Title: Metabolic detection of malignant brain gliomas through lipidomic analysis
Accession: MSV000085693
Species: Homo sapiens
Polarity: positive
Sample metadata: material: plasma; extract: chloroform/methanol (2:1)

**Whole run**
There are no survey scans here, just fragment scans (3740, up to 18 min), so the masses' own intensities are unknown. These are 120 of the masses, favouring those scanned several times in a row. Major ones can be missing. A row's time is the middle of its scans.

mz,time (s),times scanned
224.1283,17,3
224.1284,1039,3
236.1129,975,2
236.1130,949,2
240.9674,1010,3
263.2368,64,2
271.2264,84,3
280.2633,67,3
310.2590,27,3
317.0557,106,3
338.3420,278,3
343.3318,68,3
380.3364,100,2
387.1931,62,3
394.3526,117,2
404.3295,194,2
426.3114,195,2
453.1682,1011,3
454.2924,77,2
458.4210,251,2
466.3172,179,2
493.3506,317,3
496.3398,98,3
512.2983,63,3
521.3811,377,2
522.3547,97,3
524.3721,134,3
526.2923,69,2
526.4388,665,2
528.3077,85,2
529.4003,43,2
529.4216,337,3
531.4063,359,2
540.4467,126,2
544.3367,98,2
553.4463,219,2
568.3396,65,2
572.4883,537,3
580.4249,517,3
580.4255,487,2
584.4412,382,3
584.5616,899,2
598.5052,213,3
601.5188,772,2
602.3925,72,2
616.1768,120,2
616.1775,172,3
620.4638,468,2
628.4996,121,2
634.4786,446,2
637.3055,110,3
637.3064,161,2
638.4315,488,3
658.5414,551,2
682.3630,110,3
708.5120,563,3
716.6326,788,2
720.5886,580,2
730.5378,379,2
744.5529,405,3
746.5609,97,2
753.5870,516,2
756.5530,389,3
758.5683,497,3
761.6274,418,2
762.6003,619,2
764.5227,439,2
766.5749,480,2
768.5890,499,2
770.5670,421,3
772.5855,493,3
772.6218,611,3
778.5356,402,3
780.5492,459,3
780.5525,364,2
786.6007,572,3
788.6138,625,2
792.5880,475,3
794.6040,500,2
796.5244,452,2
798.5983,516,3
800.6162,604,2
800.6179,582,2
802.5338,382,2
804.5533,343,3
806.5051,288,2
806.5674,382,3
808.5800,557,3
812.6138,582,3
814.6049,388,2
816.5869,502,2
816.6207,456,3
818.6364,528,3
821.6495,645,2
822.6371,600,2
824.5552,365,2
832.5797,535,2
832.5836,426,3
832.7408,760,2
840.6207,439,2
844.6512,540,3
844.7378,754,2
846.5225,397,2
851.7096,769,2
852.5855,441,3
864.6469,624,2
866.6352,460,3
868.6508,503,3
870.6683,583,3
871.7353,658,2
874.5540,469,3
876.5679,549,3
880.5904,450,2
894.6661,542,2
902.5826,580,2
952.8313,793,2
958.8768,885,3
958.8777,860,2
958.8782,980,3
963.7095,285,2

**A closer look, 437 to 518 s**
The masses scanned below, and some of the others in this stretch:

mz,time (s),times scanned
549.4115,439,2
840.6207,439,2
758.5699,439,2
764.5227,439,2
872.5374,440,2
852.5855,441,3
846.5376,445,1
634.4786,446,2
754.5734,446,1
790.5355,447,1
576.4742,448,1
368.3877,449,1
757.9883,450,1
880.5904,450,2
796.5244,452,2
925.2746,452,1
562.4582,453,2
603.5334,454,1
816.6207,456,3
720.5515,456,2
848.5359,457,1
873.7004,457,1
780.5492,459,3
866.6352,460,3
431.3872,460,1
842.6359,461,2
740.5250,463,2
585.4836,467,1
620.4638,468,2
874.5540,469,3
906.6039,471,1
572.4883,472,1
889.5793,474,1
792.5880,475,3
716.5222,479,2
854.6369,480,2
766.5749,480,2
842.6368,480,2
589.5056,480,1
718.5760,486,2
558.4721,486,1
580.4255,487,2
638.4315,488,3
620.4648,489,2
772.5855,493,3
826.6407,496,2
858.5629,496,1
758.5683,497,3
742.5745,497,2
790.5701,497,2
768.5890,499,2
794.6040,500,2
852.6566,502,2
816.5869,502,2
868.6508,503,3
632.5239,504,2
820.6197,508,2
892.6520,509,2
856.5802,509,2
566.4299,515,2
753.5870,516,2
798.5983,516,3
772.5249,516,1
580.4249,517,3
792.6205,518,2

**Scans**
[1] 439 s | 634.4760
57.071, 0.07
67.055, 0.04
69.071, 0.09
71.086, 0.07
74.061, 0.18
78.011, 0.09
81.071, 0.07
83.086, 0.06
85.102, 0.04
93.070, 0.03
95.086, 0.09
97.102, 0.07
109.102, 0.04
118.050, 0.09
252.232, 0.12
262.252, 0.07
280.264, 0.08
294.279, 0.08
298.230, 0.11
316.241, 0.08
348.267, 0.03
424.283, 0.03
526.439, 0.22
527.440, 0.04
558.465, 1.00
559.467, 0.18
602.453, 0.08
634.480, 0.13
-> Small ions: 118.050 C4H8NO3+, 97.102 C7H13+, 95.086 C7H11+, 83.086 C6H11+, 81.071 C6H9+, 74.061 C3H8NO+, 71.086 C5H11+, 69.071 C5H9+, 57.071 C4H9+. Candidate ion formulas, none certain: C36H64N3O6+, score 0.21.

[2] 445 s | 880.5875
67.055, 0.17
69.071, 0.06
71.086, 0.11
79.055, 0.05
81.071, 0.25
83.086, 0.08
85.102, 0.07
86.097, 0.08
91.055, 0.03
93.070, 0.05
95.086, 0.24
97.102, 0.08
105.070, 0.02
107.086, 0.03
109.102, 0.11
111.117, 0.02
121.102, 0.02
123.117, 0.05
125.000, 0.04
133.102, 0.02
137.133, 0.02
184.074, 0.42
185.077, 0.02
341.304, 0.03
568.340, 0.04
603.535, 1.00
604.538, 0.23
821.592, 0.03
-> Composition C45H87NO13P+; not identified further. Confidence 0.98. Class: Glycerophospholipids.
Assigned peaks:
603.535 = C39H71O4+
184.074 = C5H15NO4P+
123.117 = C9H15+
109.102 = C8H13+
97.102 = C7H13+
95.086 = C7H11+
93.070 = C7H9+
85.102 = C6H13+
83.086 = C6H11+
81.071 = C6H9+
79.055 = C6H7+
71.086 = C5H11+
69.071 = C5H9+
67.055 = C5H7+

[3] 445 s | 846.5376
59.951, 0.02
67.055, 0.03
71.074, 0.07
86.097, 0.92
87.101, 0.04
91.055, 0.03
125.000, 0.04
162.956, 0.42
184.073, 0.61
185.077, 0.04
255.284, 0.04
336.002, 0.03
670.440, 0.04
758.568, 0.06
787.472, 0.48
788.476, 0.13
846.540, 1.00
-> Precursor loses C3H9N to 787.472. Small ions: 86.097 C5H12N+.

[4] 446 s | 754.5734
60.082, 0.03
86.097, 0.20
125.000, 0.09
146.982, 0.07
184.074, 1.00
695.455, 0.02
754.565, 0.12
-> Best ion formula, uncertain: C43H81NO7P+. Confidence 0.66.
Assigned peaks:
184.074 = C5H15NO4P+
125.000 = C2H6O4P+
86.097 = C5H12N+

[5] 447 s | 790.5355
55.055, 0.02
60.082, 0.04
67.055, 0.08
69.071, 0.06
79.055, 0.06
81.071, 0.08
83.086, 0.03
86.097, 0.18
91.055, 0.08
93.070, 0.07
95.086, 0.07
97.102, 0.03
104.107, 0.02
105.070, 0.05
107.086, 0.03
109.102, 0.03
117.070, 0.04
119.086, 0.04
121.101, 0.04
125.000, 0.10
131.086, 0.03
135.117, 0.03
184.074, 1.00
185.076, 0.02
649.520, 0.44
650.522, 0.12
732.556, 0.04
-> Best ion formula, uncertain: C45H77NO8P+. Confidence 0.86. Class: Glycerophospholipids.
Assigned peaks:
184.074 = C5H15NO4P+
125.000 = C2H6O4P+
119.086 = C9H11+
105.070 = C8H9+
95.086 = C7H11+
93.070 = C7H9+
91.055 = C7H7+
86.097 = C5H12N+
81.071 = C6H9+
79.055 = C6H7+
69.071 = C5H9+
67.055 = C5H7+

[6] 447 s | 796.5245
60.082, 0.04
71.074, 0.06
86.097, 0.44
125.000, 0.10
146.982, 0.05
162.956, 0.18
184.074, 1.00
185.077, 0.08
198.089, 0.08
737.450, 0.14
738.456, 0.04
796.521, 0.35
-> Likely the lipid PC 34:2 (C42H80NO8P, [M+K]+). Another ion of the same compound would help confirm this. Confidence 0.88.
Assigned peaks:
796.521 = C42H80KNO8P+ (precursor)
737.450 = C39H71KO8P+ (C3H9N lost)
162.956 = C2H5KO4P+
86.097 = C5H12N+

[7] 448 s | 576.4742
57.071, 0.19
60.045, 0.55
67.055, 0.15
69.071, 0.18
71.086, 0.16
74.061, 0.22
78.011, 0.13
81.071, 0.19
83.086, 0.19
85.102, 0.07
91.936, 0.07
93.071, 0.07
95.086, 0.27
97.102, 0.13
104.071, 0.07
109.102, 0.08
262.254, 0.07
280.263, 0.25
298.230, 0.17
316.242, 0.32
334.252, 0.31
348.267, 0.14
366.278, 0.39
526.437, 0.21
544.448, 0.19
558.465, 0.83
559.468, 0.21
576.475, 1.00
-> Precursor loses H2O to 558.465, CH4O to 544.448. Small ions: 109.102 C8H13+, 104.071 C4H10NO2+, 97.102 C7H13+, 95.086 C7H11+, 93.071 C7H9+, 85.102 C6H13+, 83.086 C6H11+, 81.071 C6H9+, 74.061 C3H8NO+, 71.086 C5H11+, 69.071 C5H9+, 67.055 C5H7+, 60.045 C2H6NO+, 57.071 C4H9+. Candidate ion formulas, none certain: C34H62N3O4+, score 0.43; C32H67NO5P+, score 0.36.

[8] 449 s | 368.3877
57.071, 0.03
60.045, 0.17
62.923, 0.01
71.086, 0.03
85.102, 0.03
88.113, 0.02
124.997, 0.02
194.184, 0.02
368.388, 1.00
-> Ion C24H50NO+, likely [M+H]+ of C24H49NO; structure open. Confidence 0.73.
Candidates for C24H49NO [M+H]+, with the chance of each:
N-docosylacetamide, CCCCCCCCCCCCCCCCCCCCCCNC(C)=O (50%)
something else (50%)
Assigned peaks:
368.388 = C24H50NO+ (precursor)
88.113 = C5H14N+
85.102 = C6H13+
71.086 = C5H11+
60.045 = C2H6NO+
57.071 = C4H9+

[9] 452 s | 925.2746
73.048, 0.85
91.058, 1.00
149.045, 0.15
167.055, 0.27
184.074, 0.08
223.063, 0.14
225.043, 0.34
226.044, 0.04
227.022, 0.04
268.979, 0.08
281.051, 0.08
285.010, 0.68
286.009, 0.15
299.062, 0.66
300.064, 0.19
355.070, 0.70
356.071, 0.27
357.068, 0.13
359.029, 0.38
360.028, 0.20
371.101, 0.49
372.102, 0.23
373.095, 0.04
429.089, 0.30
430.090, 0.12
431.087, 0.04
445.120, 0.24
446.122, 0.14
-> Likely siloxane background ion. Confidence 0.95.

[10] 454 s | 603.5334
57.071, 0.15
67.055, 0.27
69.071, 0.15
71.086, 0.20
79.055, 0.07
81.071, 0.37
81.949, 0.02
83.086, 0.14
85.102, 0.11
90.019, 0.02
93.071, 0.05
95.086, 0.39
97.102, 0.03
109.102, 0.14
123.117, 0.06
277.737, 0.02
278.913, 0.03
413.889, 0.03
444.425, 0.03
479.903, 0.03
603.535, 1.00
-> Ion C39H71O4+, likely [M+H-H2O]+ of C39H72O5; structure open. Confidence 0.90. Class: Glycerolipids.
Assigned peaks:
603.535 = C39H71O4+ (precursor)
123.117 = C9H15+
109.102 = C8H13+
97.102 = C7H13+
95.086 = C7H11+
93.071 = C7H9+
85.102 = C6H13+
83.086 = C6H11+
81.071 = C6H9+
79.055 = C6H7+
71.086 = C5H11+
69.071 = C5H9+
67.055 = C5H7+
57.071 = C4H9+

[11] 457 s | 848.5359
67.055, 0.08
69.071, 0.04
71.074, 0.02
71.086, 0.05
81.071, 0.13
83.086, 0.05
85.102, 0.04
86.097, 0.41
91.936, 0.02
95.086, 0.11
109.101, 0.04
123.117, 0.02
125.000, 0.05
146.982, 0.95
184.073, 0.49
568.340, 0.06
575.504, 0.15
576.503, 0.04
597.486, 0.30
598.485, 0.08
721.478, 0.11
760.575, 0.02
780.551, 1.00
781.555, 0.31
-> Small ions: 95.086 C7H11+, 86.097 C5H12N+, 83.086 C6H11+, 81.071 C6H9+, 67.055 C5H7+.

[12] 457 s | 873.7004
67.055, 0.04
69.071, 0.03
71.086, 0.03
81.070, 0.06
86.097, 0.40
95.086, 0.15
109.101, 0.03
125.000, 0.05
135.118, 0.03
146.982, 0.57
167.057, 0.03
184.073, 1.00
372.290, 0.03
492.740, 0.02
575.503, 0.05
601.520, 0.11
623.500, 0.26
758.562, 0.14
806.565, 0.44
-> Small ions: 95.086 C7H11+, 86.097 C5H12N+, 81.070 C6H9+.

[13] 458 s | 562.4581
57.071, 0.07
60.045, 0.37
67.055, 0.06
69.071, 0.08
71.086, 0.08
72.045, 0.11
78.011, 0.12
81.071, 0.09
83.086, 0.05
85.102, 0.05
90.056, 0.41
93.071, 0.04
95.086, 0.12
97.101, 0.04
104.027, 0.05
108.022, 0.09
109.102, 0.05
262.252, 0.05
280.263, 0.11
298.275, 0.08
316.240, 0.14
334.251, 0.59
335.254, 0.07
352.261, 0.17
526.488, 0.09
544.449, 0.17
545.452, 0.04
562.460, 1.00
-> Precursor loses H2O to 544.449. Candidate ion formulas, none certain: C33H60N3O4+, score 0.63; C31H65NO5P+, score 0.34. Top candidate: [M+H]+ of C33H59N3O4. Assuming C33H60N3O4+: assigned product ions: 544.449 C33H58N3O3+, 352.261 C19H34N3O3+, 334.251 C19H32N3O2+, 316.240 C19H30N3O+, 298.275 C18H36NO2+, 280.263 C18H34NO+, 262.252 C18H32N+, 109.102 C8H13+, 97.101 C7H13+, 95.086 C7H11+, 93.071 C7H9+, 90.056 C3H8NO2+, 85.102 C6H13+, 83.086 C6H11+, 81.071 C6H9+, 72.045 C3H6NO+, 71.086 C5H11+, 69.071 C5H9+, 67.055 C5H7+, 60.045 C2H6NO+, 57.071 C4H9+.

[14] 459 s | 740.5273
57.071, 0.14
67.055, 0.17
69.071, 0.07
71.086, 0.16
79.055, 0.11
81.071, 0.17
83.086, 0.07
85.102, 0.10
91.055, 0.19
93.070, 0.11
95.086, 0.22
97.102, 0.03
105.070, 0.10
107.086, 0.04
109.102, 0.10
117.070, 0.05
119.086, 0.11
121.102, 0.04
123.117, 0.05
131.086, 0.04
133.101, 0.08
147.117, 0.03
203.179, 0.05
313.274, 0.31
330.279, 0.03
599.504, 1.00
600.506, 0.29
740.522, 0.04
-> Level 3: C41H74NO8P | [M+H]+ | PE 36:4 or isomer. Belongs to phosphatidylethanolamine.
Assigned peaks:
740.522 = C41H75NO8P+ (precursor)
599.504 = C39H67O4+
330.279 = C22H36NO+
313.274 = C19H37O3+
203.179 = C15H23+
147.117 = C11H15+
133.101 = C10H13+
131.086 = C10H11+
123.117 = C9H15+
121.102 = C9H13+
119.086 = C9H11+
117.070 = C9H9+
109.102 = C8H13+
107.086 = C8H11+
105.070 = C8H9+
97.102 = C7H13+
95.086 = C7H11+
93.070 = C7H9+
91.055 = C7H7+

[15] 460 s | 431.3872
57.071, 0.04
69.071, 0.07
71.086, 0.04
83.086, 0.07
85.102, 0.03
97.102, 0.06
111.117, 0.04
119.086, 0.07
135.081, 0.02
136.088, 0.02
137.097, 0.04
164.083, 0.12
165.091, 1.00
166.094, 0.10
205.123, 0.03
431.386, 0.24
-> Level 2: alpha-Tocopherol | C29H50O2 | [M+H]+ | Cc1c(C)c2c(c(C)c1O)CCC(C)(CCCC(C)CCCC(C)CCCC(C)C)O2 The spectrum does not place double bonds or branches.
Assigned peaks:
431.386 = C29H51O2+ (precursor)
165.091 = C10H13O2+
164.083 = C10H12O2+•
111.117 = C8H15+
97.102 = C7H13+
85.102 = C6H13+
83.086 = C6H11+
71.086 = C5H11+
57.071 = C4H9+

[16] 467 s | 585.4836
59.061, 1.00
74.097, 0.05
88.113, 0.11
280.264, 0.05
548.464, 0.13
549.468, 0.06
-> Best ion formula, uncertain: C33H65N2O6+. Another ion of the same compound would help confirm this. Confidence 0.51.
Assigned peaks:
280.264 = C18H34NO+
88.113 = C5H14N+
74.097 = C4H12N+
59.061 = C2H7N2+

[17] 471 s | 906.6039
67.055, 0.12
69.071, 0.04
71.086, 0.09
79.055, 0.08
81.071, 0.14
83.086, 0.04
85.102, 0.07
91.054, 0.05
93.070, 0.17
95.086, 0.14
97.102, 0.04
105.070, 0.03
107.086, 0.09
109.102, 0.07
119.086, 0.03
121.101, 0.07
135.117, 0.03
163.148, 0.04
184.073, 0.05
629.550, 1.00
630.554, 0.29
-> phosphatidylinositol; PI 38:3; C47H85O13P; [M+NH4]+.
Assigned peaks:
629.550 = C41H73O4+
121.101 = C9H13+
109.102 = C8H13+
107.086 = C8H11+
97.102 = C7H13+
95.086 = C7H11+
93.070 = C7H9+
91.054 = C7H7+
85.102 = C6H13+
81.071 = C6H9+
79.055 = C6H7+
71.086 = C5H11+
69.071 = C5H9+
67.055 = C5H7+

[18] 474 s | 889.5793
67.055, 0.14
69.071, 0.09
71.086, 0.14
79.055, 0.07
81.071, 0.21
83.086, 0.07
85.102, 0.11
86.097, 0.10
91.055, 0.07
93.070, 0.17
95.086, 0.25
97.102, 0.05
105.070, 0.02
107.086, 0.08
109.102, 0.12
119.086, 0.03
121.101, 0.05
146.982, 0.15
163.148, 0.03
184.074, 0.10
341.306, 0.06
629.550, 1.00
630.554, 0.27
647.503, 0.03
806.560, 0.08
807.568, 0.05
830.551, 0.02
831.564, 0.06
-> Elutes with scan 17, and the two masses fit one molecule, C47H85O13P, as [M+NH4]+ there and [M+H]+ here. So this ion is probably C47H86O13P+.
Assigned peaks:
629.550 = C41H73O4+
341.306 = C21H41O3+
121.101 = C9H13+
109.102 = C8H13+
107.086 = C8H11+
97.102 = C7H13+
95.086 = C7H11+
93.070 = C7H9+
91.055 = C7H7+
85.102 = C6H13+
83.086 = C6H11+
81.071 = C6H9+
79.055 = C6H7+
71.086 = C5H11+
69.071 = C5H9+
67.055 = C5H7+

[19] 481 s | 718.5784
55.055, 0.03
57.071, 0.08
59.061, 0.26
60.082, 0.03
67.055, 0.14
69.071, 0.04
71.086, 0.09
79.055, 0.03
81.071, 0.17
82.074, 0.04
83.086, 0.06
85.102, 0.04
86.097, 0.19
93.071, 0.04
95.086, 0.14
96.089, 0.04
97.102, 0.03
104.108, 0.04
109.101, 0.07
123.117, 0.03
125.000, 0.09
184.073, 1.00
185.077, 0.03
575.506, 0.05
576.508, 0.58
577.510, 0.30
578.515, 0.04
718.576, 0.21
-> Ion C40H81NO7P+, likely [M+H]+ of C40H80NO7P; structure open. A better scan would help confirm this. Confidence 0.74.
Assigned peaks:
718.576 = C40H81NO7P+ (precursor)
575.506 = C37H67O4+
184.073 = C5H15NO4P+
125.000 = C2H6O4P+
109.101 = C8H13+
95.086 = C7H11+
93.071 = C7H9+
86.097 = C5H12N+
85.102 = C6H13+
83.086 = C6H11+
81.071 = C6H9+
71.086 = C5H11+
67.055 = C5H7+
57.071 = C4H9+

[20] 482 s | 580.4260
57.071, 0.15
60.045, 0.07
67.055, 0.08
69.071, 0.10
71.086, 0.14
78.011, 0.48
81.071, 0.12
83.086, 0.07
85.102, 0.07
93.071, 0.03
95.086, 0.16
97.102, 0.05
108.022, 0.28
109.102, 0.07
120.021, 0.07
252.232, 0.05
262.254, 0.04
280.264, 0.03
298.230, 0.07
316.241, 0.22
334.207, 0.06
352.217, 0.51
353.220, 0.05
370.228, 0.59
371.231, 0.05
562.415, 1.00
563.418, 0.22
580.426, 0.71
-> Level 4: C30H63NO5P2 | [M+H]+.
Assigned peaks:
580.426 = C30H64NO5P2+ (precursor)
562.415 = C30H62NO4P2+ (H2O lost)
370.228 = C16H38NO4P2+
352.217 = C16H36NO3P2+
252.232 = C16H30NO+
109.102 = C8H13+
97.102 = C7H13+
95.086 = C7H11+
85.102 = C6H13+
83.086 = C6H11+
81.071 = C6H9+
71.086 = C5H11+
69.071 = C5H9+
67.055 = C5H7+
60.045 = C2H6NO+
57.071 = C4H9+

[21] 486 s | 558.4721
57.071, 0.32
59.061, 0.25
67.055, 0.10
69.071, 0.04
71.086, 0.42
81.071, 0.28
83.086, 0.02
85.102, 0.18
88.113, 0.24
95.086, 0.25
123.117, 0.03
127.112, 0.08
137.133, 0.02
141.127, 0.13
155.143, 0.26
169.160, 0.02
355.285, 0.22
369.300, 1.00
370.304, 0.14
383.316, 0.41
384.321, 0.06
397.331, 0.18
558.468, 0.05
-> Composition C32H64NO6+; not identified further. Confidence 1.00. Class: Glycerolipids.
Assigned peaks:
397.331 = C24H45O4+
383.316 = C23H43O4+
369.300 = C22H41O4+
355.285 = C21H39O4+
155.143 = C10H19O+
141.127 = C9H17O+
127.112 = C8H15O+
95.086 = C7H11+
85.102 = C6H13+
81.071 = C6H9+
71.086 = C5H11+
67.055 = C5H7+
57.071 = C4H9+

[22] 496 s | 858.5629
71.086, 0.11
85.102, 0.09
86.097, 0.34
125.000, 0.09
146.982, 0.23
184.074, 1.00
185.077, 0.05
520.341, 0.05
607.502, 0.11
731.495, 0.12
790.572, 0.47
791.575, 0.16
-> Small ions: 86.097 C5H12N+, 85.102 C6H13+, 71.086 C5H11+.

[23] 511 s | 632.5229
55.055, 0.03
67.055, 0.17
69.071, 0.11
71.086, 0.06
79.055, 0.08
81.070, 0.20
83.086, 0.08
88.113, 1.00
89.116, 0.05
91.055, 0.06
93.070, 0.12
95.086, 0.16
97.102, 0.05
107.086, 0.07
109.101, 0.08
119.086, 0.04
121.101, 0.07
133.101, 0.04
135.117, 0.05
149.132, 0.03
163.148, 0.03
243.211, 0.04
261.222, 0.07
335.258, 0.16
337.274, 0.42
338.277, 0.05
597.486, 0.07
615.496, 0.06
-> Composition C39H70NO5+; not identified further. Confidence 0.99. Class: Glycerolipids.
Assigned peaks:
597.486 = C39H65O4+ (H2O + NH3 lost)
337.274 = C21H37O3+
335.258 = C21H35O3+
261.222 = C18H29O+
243.211 = C18H27+
135.117 = C10H15+
133.101 = C10H13+
121.101 = C9H13+
119.086 = C9H11+
109.101 = C8H13+
107.086 = C8H11+
97.102 = C7H13+
95.086 = C7H11+
93.070 = C7H9+
91.055 = C7H7+
83.086 = C6H11+
81.070 = C6H9+
79.055 = C6H7+
71.086 = C5H11+
69.071 = C5H9+
67.055 = C5H7+

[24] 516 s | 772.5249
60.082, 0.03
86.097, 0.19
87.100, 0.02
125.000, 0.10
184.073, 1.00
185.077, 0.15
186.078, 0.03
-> Composition C43H76NNaO7P+; not identified further. Another ion of the same compound would help confirm this. Confidence 0.95.
Assigned peaks:
86.097 = C5H12N+

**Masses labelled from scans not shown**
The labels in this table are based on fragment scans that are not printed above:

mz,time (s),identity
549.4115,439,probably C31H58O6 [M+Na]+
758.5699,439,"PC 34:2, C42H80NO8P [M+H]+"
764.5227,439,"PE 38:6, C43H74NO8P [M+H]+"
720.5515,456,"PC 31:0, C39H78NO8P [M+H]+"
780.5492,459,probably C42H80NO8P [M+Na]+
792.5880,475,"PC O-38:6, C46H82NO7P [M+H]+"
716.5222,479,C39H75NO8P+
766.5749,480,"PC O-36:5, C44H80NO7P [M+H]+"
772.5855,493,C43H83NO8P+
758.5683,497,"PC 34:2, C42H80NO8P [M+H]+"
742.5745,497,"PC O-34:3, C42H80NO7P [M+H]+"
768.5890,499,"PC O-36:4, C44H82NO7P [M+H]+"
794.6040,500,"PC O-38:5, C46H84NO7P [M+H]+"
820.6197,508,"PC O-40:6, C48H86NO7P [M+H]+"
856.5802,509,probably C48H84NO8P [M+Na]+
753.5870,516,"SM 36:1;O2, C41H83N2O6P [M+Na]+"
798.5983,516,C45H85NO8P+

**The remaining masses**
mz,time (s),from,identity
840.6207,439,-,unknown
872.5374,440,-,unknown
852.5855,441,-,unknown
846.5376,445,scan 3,unknown
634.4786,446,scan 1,unknown
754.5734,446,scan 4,tentatively C43H81NO7P+
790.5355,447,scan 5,tentatively C45H77NO8P+
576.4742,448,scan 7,unknown
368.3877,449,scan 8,probably C24H49NO [M+H]+
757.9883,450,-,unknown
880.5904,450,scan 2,C45H87NO13P+
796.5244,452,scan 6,"likely PC 34:2, C42H80NO8P [M+K]+"
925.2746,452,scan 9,probably a siloxane background ion
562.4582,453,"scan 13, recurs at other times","unknown (perhaps background, or a peak's tail)"
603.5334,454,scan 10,probably C39H72O5 [M+H-H2O]+
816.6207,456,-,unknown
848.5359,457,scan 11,unknown
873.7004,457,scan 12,unknown
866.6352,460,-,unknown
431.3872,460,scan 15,"putatively alpha-Tocopherol or an isomer, C29H50O2 [M+H]+"
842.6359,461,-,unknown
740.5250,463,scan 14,"tentatively PE 36:4 or an isomer, C41H74NO8P [M+H]+"
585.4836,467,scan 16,tentatively C33H65N2O6+
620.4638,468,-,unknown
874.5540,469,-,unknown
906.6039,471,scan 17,"PI 38:3, C47H85O13P [M+NH4]+"
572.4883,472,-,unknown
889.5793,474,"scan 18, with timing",probably [M+H]+ of the molecule that gives 906.6039 (PI 38:3)
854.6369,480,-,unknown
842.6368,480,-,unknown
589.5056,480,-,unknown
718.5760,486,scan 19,probably C40H80NO7P [M+H]+
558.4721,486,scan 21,C32H64NO6+
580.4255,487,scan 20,probably C30H63NO5P2 [M+H]+
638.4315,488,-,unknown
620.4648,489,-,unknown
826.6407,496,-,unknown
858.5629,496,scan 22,unknown
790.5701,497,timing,probably [M+Na]+ of the molecule that gives 768.5890 (PC O-36:4)
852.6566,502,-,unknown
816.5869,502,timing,probably [M+Na]+ of the molecule that gives 794.6040 (PC O-38:5)
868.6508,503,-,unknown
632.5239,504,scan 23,C39H70NO5+
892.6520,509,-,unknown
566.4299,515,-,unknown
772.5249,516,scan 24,probably C43H76NNaO7P+
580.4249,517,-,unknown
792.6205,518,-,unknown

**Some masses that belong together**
- At 471 s, 2 masses probably come from one molecule, PI 38:3 (C47H85O13P): 906.6039 [M+NH4]+ and 889.5793 [M+H]+.
- At 499 s, 2 masses probably come from one molecule, PC O-36:4 (C44H82NO7P): 768.5890 [M+H]+ and 790.5701 [M+Na]+.
- At 500 s, 2 masses probably come from one molecule, PC O-38:5 (C46H84NO7P): 794.6040 [M+H]+ and 816.5869 [M+Na]+.